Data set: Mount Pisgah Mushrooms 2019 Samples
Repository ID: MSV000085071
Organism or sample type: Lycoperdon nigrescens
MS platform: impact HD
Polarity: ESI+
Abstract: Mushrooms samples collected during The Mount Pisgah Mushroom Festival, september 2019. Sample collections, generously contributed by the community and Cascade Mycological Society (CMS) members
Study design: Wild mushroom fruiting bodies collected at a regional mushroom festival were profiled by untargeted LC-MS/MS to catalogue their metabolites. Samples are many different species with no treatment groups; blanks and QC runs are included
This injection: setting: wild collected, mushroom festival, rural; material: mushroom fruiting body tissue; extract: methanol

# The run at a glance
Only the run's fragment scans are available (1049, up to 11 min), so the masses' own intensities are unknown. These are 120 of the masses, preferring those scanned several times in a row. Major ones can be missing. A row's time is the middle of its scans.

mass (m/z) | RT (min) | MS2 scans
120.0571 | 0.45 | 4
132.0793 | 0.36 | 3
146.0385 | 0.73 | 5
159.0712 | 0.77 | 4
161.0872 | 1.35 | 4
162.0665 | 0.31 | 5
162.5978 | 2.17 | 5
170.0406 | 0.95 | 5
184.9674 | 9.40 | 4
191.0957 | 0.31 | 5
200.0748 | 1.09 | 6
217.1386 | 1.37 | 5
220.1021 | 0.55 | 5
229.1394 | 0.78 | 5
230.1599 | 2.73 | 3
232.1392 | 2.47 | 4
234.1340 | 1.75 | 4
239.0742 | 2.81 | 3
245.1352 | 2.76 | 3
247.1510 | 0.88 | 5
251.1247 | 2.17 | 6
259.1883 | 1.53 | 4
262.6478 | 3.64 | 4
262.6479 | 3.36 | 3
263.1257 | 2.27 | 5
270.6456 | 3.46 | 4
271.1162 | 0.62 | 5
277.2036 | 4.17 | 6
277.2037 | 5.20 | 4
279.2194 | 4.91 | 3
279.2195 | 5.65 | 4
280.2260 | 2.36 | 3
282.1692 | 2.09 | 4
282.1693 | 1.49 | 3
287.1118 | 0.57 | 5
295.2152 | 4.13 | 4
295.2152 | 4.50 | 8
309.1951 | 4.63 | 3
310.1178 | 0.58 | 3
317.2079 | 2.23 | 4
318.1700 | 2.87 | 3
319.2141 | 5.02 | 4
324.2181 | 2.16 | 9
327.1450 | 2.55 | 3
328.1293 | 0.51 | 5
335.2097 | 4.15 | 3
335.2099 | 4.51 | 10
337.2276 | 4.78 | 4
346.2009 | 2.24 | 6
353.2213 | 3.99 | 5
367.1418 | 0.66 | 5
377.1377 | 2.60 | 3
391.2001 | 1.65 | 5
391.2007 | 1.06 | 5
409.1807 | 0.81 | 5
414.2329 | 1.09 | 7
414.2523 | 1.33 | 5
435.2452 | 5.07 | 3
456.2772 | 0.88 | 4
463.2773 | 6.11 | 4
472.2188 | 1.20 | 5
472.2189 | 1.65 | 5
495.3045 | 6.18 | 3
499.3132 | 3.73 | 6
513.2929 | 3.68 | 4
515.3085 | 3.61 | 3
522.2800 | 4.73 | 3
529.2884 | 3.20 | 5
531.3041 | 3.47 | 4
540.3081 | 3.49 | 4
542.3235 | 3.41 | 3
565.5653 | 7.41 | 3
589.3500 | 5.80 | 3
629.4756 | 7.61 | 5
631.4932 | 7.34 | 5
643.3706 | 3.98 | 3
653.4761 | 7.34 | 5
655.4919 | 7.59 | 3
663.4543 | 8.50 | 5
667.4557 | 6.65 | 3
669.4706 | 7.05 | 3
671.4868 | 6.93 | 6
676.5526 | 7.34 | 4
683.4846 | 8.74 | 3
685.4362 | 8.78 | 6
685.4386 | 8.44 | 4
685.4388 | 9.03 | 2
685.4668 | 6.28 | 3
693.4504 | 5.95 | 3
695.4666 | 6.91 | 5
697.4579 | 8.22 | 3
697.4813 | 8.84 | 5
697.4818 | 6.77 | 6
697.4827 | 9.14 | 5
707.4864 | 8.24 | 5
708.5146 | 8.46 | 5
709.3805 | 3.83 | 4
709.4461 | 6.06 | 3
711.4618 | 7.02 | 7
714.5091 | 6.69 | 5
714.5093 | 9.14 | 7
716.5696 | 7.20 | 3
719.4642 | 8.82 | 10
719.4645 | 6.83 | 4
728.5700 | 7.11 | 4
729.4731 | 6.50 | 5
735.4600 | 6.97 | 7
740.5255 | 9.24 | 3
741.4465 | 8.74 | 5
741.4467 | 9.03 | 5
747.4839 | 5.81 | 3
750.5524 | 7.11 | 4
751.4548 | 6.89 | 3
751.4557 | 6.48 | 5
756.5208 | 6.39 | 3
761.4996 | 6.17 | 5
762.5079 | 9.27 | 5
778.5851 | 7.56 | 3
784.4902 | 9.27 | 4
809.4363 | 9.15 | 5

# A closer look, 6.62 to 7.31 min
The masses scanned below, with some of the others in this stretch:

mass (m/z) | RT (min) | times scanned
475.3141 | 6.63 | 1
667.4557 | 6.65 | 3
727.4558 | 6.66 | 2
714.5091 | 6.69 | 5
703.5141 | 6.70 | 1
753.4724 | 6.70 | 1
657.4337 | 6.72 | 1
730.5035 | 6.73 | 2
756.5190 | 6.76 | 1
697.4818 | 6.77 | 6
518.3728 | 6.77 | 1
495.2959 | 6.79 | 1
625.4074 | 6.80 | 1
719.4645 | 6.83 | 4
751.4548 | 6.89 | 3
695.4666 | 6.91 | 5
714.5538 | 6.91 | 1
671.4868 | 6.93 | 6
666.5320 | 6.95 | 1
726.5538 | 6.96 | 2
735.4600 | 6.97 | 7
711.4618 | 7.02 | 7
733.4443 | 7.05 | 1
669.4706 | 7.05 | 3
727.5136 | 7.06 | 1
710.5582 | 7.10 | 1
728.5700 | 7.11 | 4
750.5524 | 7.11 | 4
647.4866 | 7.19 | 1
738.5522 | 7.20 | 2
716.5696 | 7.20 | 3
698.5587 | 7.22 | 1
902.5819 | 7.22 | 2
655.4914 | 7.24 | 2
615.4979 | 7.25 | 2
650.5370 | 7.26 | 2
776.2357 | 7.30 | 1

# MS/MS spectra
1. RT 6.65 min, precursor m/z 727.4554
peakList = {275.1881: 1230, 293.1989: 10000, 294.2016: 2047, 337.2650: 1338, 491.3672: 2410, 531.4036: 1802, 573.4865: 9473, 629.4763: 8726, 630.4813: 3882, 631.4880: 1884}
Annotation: Neutral losses: H3PO4 to 629.4763. Formula: undetermined. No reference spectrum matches.

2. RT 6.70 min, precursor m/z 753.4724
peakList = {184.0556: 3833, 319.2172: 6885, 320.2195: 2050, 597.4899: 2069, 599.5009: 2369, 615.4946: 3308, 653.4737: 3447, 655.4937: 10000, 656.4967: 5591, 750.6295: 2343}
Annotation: Neutral losses: H3PO4 to 655.4937. Formula: undetermined. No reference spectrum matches.

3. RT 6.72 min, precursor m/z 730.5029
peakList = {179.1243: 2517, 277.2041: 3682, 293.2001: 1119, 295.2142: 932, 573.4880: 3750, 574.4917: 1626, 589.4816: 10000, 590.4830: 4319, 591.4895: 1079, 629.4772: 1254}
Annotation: Probably PE 34:3;O, C39H72NO9P, as [M+H]+. This scan alone may not settle the call. (p = 0.75).
Peaks: 591.4895 C37H68O3P+; 589.4816 C37H65O5+; 573.4880 C37H65O4+; 293.2001 C17H27NO3+•; 277.2041 C17H27NO2+•

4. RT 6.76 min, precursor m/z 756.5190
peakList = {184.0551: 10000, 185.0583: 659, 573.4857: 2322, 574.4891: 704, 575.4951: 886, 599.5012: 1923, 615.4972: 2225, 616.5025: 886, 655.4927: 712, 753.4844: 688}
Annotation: Ion formula probably C41H75NO9P+. Some main peaks are unassigned, so the spectrum may be mixed.

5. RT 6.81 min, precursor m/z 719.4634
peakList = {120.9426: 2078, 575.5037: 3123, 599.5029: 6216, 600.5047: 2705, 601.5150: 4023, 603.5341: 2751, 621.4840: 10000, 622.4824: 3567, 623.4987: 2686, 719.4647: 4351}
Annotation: Probably PA 36:4, C39H69O8P, as [M+Na]+. (p = 0.89).
Peaks: 719.4647 C39H69NaO8P+ precursor; 623.4987 C39H68NaO4+; 621.4840 C39H66NaO4+; 599.5029 C37H68NaO4+

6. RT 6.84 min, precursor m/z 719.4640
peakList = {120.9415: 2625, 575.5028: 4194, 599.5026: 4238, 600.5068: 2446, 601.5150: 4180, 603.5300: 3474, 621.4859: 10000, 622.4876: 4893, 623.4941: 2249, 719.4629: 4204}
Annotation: The ion is C39H69NaO8P+. This scan alone may not settle the call.

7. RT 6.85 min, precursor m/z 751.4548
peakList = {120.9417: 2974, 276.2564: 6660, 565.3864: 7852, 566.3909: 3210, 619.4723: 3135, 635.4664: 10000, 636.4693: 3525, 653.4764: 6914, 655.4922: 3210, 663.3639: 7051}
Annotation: Ion formula probably C39H69NaO10P+. This ion alone may not settle the call. (p = 0.73).
Peaks: 663.3639 C34H57NaO9P+; 655.4922 C39H68NaO6+; 653.4764 C39H66NaO6+

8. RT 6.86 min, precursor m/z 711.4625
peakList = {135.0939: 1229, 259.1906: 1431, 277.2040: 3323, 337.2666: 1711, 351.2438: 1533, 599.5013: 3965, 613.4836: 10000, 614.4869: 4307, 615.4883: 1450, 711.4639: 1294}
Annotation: Neutral losses: H3PO4 to 613.4836. Formula: undetermined. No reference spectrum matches.

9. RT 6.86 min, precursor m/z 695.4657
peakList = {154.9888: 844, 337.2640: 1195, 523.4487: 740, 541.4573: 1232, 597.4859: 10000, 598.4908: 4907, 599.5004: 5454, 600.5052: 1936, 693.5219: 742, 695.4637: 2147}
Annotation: Ion formula probably C39H68O8P+. (p = 0.60).
Peaks: 695.4637 C39H68O8P+ precursor; 599.5004 C39H67O4+; 597.4859 C39H65O4+; 154.9888 C6H4O3P+

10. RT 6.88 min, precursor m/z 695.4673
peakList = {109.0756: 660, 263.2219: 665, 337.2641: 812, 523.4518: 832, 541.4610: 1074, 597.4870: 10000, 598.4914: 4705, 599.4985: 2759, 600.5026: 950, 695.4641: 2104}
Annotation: Ion formula probably C39H68O8P+. (p = 0.60).
Peaks: 695.4641 C39H68O8P+ precursor; 597.4870 C39H65O4+; 541.4610 C36H61O3+; 523.4518 C36H59O2+; 263.2219 C14H31O4+

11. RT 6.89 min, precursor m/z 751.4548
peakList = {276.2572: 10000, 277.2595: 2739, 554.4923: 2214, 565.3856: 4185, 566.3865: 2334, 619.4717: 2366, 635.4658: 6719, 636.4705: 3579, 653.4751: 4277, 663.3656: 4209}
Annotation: Ion formula probably C39H69NaO10P+. This ion alone may not settle the call. (p = 0.74).
Peaks: 663.3656 C34H57NaO9P+; 653.4751 C39H66NaO6+

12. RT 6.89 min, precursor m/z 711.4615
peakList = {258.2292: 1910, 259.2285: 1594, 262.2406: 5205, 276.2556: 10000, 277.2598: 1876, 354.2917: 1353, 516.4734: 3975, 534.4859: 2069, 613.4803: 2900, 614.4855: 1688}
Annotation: Neutral losses: H3PO4 to 613.4803. Formula: undetermined. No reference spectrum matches.

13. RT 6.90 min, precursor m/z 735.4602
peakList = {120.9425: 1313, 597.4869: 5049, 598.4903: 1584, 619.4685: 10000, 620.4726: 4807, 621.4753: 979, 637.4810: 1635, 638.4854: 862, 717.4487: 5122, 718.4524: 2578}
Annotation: Ion formula probably C39H69NaO9P+. This scan alone may not settle the call.

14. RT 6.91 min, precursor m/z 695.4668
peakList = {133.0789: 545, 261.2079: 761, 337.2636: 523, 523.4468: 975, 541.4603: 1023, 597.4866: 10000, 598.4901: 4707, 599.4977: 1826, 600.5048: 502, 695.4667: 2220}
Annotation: Ion formula probably C39H68O8P+. (p = 0.60).
Peaks: 695.4667 C39H68O8P+ precursor; 597.4866 C39H65O4+; 541.4603 C36H61O3+

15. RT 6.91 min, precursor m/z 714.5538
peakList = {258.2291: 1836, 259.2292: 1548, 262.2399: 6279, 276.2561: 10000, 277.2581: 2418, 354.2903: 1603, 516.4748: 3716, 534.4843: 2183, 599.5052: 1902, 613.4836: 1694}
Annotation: Ion formula probably C40H76NO9+.

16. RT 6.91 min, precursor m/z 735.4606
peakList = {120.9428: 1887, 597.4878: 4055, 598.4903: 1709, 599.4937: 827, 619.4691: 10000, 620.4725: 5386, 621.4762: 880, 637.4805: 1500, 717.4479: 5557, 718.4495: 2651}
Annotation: Ion formula probably C39H69NaO9P+. This scan alone may not settle the call.

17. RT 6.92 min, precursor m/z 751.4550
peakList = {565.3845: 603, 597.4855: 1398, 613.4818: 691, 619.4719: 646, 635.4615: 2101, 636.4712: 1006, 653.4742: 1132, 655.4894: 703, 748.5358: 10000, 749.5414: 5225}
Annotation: Ion formula probably C39H69NaO10P+. This ion alone may not settle the call. Some main peaks are unassigned, so the spectrum may be mixed.

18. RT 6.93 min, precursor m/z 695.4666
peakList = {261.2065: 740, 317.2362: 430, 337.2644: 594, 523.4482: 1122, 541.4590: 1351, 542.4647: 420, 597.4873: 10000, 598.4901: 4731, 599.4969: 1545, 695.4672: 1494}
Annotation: Ion formula probably C39H68O8P+. (p = 0.60).
Peaks: 695.4672 C39H68O8P+ precursor; 597.4873 C39H65O4+; 541.4590 C36H61O3+; 261.2065 C14H29O4+

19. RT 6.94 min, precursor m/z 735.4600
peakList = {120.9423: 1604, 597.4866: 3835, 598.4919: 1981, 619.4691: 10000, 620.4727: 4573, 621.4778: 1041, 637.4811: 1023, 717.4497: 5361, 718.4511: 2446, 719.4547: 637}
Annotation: Ion formula probably C39H69NaO9P+. This scan alone may not settle the call.

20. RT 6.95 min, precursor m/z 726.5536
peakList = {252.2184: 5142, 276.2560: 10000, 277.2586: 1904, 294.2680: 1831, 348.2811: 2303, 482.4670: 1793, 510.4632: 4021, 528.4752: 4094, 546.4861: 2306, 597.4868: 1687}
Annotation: Ion formula probably C41H76NO9+. (p = 0.54).
Peaks: 597.4868 C39H65O4+; 546.4861 C35H64NO3+; 348.2811 C26H36+•

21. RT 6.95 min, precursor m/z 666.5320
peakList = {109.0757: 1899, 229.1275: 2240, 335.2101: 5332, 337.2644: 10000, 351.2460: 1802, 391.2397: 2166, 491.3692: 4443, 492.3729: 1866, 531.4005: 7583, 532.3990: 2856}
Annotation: By mass alone: 109.0757 C6H9N2+. Formula: undetermined. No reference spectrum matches.

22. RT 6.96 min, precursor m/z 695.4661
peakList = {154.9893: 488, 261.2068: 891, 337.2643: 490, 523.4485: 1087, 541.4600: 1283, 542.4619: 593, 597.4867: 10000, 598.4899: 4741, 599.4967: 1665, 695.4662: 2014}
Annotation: Ion formula probably C39H68O8P+. (p = 0.60).
Peaks: 695.4662 C39H68O8P+ precursor; 597.4867 C39H65O4+; 541.4600 C36H61O3+; 261.2068 C14H29O4+; 154.9893 C6H4O3P+

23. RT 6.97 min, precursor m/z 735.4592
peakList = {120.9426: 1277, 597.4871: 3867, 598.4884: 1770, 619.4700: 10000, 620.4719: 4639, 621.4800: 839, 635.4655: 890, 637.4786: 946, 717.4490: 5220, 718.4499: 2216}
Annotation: Ion formula probably C39H69NaO9P+. This scan alone may not settle the call.

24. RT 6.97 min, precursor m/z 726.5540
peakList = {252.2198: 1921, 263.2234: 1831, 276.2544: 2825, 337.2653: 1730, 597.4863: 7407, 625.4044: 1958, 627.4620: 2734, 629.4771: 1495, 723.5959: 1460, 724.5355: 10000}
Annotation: Ion formula probably C41H76NO9+. This scan alone may not settle the call. (p = 0.68).
Peaks: 629.4771 C39H65O6+; 627.4620 C39H63O6+; 597.4863 C39H65O4+; 276.2544 C15H34NO3+; 263.2234 C17H29NO+•

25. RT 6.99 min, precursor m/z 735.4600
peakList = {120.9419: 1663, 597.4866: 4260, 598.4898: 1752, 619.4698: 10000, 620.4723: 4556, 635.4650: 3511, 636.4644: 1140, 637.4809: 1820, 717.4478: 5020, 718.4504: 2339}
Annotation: Ion formula probably C39H69NaO9P+. This scan alone may not settle the call.

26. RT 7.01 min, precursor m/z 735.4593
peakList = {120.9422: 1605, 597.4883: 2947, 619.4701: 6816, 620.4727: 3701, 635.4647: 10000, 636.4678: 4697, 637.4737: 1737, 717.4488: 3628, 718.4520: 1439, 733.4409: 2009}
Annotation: Ion formula probably C39H69NaO9P+. This scan alone may not settle the call.

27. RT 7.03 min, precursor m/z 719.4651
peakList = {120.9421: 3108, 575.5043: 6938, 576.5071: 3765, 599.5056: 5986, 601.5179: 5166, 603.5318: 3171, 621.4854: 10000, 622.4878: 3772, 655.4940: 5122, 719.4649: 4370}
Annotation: Ion formula probably C39H69NaO8P+. This scan alone may not settle the call.

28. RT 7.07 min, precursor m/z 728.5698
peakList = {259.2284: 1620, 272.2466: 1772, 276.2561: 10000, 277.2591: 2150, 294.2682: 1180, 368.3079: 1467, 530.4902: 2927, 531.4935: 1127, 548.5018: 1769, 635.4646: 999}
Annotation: Ion formula probably C41H78NO9+. This scan alone may not settle the call. Some main peaks are unassigned, so the spectrum may be mixed.

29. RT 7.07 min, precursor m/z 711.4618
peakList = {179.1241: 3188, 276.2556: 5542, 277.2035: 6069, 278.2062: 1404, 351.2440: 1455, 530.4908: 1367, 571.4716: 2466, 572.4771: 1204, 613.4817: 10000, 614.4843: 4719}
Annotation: Neutral losses: H3PO4 to 613.4817. Formula: undetermined. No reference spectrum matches.

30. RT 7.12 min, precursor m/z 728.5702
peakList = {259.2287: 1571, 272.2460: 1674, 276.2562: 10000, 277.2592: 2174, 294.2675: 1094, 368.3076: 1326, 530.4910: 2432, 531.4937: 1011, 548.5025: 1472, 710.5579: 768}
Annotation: Ion formula probably C41H78NO9+. This scan alone may not settle the call. Some main peaks are unassigned, so the spectrum may be mixed.

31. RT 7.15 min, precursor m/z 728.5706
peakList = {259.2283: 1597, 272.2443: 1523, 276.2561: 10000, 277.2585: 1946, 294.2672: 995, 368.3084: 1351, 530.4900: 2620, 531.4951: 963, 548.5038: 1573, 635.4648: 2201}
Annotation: Ion formula probably C41H78NO9+. This scan alone may not settle the call. Some main peaks are unassigned, so the spectrum may be mixed.

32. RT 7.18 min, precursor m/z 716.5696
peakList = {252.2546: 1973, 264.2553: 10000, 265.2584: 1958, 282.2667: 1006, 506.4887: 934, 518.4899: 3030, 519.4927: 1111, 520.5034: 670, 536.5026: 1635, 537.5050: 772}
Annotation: Ion formula probably C40H78NO9+. This scan alone may not settle the call. Some main peaks are unassigned, so the spectrum may be mixed.

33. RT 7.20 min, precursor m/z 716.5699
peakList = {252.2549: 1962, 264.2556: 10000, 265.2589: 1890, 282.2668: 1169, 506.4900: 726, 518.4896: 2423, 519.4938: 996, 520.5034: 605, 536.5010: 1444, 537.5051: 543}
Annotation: Ion formula probably C40H78NO9+. This scan alone may not settle the call. Some main peaks are unassigned, so the spectrum may be mixed.

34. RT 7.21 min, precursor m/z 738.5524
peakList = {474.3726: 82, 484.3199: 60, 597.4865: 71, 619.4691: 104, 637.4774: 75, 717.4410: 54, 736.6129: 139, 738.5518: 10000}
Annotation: Ion formula probably C40H77NNaO9+. This ion alone may not settle the call.

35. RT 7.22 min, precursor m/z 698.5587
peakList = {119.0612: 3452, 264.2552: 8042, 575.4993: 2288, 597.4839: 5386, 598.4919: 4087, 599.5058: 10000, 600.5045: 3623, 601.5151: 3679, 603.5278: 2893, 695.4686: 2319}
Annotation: Ion formula probably C40H76NO8+. This ion alone may not settle the call.

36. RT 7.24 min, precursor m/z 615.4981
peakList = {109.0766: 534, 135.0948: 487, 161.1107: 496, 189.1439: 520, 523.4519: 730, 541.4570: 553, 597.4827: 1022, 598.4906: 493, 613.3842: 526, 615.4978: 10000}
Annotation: By mass alone: 109.0766 C6H9N2+. Formula: undetermined. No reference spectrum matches.

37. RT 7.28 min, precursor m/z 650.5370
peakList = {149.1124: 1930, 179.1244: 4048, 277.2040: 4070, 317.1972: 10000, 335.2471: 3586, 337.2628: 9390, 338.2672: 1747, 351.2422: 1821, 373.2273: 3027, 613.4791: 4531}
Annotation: Formula: undetermined. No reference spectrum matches.

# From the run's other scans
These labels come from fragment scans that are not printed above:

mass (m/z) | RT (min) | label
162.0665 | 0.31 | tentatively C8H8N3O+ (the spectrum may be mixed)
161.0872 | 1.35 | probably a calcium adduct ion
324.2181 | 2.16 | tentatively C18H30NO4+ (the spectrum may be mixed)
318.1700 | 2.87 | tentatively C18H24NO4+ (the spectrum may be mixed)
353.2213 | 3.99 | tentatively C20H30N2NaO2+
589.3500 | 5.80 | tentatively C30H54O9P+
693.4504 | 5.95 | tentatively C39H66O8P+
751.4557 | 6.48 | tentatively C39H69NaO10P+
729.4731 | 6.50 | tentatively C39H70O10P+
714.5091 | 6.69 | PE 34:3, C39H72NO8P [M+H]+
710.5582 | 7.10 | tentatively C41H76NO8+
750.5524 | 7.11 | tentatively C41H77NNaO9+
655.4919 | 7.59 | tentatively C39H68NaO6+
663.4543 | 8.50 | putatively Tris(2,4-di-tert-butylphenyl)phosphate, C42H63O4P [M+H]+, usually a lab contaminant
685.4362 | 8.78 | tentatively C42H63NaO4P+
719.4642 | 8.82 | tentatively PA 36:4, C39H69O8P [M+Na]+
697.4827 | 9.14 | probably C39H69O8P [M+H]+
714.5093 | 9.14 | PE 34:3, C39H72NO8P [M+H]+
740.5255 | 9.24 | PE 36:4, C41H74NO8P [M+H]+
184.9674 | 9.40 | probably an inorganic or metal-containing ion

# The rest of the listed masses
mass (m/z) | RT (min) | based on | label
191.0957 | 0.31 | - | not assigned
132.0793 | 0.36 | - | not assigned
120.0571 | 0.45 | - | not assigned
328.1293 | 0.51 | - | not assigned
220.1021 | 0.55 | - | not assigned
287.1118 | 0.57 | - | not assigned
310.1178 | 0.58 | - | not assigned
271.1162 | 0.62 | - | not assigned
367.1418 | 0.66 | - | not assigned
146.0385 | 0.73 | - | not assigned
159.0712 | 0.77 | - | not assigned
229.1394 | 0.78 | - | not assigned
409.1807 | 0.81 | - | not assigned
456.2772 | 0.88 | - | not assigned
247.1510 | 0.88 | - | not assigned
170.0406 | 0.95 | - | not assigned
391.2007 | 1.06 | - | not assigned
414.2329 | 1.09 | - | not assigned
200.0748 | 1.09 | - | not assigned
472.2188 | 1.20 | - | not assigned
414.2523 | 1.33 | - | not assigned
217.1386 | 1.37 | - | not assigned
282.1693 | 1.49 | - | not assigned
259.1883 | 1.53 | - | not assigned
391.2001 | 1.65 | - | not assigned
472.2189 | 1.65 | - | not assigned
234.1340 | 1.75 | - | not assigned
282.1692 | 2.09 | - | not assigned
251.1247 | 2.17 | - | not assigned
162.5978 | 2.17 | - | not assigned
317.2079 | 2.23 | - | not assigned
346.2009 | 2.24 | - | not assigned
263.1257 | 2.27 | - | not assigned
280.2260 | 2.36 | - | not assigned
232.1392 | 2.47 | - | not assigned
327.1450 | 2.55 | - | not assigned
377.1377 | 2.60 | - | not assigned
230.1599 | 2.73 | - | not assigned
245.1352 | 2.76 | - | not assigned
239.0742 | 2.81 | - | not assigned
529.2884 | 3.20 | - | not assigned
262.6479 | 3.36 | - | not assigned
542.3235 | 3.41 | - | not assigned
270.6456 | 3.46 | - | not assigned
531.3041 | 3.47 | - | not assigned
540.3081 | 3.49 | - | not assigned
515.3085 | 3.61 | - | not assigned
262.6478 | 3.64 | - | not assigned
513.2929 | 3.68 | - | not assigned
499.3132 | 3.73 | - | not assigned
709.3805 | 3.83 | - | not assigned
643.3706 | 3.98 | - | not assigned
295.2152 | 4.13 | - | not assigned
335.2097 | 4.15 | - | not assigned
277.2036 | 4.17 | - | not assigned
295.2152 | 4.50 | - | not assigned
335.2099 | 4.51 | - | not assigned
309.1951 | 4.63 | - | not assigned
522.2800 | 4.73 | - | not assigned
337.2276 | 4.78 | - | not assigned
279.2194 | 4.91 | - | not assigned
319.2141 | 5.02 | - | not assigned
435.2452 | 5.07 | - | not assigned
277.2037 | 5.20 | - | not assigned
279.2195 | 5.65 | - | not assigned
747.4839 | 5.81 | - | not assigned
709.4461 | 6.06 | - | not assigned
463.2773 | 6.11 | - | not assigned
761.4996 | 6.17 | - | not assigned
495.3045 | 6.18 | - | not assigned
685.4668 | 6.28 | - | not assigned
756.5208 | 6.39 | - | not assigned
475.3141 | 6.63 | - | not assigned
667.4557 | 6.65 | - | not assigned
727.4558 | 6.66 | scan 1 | not assigned
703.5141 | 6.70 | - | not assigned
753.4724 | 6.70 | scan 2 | not assigned
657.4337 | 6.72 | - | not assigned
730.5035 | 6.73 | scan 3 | likely PE 34:3;O, C39H72NO9P [M+H]+
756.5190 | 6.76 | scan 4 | tentatively C41H75NO9P+ (the spectrum may be mixed)
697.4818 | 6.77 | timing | probably [M+H]+ of the molecule that gives 719.4645 (likely PA 36:4)
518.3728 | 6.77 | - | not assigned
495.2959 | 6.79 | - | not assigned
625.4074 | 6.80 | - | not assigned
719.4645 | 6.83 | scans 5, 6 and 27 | likely PA 36:4, C39H69O8P [M+Na]+
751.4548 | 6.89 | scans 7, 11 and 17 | tentatively C39H69NaO10P+
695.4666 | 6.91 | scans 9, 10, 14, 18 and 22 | tentatively C39H68O8P+
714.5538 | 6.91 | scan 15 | tentatively C40H76NO9+
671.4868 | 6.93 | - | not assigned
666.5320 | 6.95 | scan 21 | not assigned
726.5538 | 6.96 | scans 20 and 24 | tentatively C41H76NO9+
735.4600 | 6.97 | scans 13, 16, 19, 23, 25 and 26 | tentatively C39H69NaO9P+
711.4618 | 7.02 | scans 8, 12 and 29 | not assigned
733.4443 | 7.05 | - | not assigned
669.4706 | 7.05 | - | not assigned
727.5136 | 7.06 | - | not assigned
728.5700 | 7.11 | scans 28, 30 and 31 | tentatively C41H78NO9+ (the spectrum may be mixed)
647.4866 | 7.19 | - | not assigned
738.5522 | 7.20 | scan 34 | tentatively C40H77NNaO9+
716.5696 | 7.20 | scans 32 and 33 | tentatively C40H78NO9+ (the spectrum may be mixed)
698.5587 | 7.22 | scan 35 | tentatively C40H76NO8+
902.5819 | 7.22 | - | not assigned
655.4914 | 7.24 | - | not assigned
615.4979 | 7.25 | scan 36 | not assigned
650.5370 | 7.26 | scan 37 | not assigned
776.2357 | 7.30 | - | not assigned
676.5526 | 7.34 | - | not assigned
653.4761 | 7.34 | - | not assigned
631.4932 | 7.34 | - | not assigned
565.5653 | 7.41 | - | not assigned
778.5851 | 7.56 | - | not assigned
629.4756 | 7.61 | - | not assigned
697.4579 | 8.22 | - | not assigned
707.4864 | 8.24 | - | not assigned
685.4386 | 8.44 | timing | probably [M+Na]+ of the molecule that gives 663.4543 (putatively Tris(2,4-di-tert-butylphenyl)phosphate), usually a lab contaminant
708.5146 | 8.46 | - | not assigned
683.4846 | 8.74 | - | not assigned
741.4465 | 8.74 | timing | probably [M+2Na-H]+ of the molecule that gives 719.4642 (tentatively PA 36:4)
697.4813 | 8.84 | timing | probably [M+H]+ of the molecule that gives 719.4642 (tentatively PA 36:4)
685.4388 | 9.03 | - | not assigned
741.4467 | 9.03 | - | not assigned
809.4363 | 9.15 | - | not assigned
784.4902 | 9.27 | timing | probably [M+2Na-H]+ of the molecule that gives 740.5255 (PE 36:4)
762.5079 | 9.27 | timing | probably [M+Na]+ of the molecule that gives 740.5255 (PE 36:4)

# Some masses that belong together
- At 6.83 min, 2 masses probably come from one molecule, likely PA 36:4 (C39H69O8P): 719.4645 [M+Na]+ and 697.4818 [M+H]+.
- At 8.50 min, 2 masses probably come from one molecule, putatively Tris(2,4-di-tert-butylphenyl)phosphate (C42H63O4P), usually a lab contaminant: 663.4543 [M+H]+ and 685.4386 [M+Na]+.
- At 8.82 min, 3 masses probably come from one molecule, tentatively PA 36:4 (C39H69O8P): 719.4642 [M+Na]+, 697.4813 [M+H]+ and 741.4465 [M+2Na-H]+.
- At 9.24 min, 3 masses probably come from one molecule, PE 36:4 (C41H74NO8P): 740.5255 [M+H]+, 762.5079 [M+Na]+ and 784.4902 [M+2Na-H]+.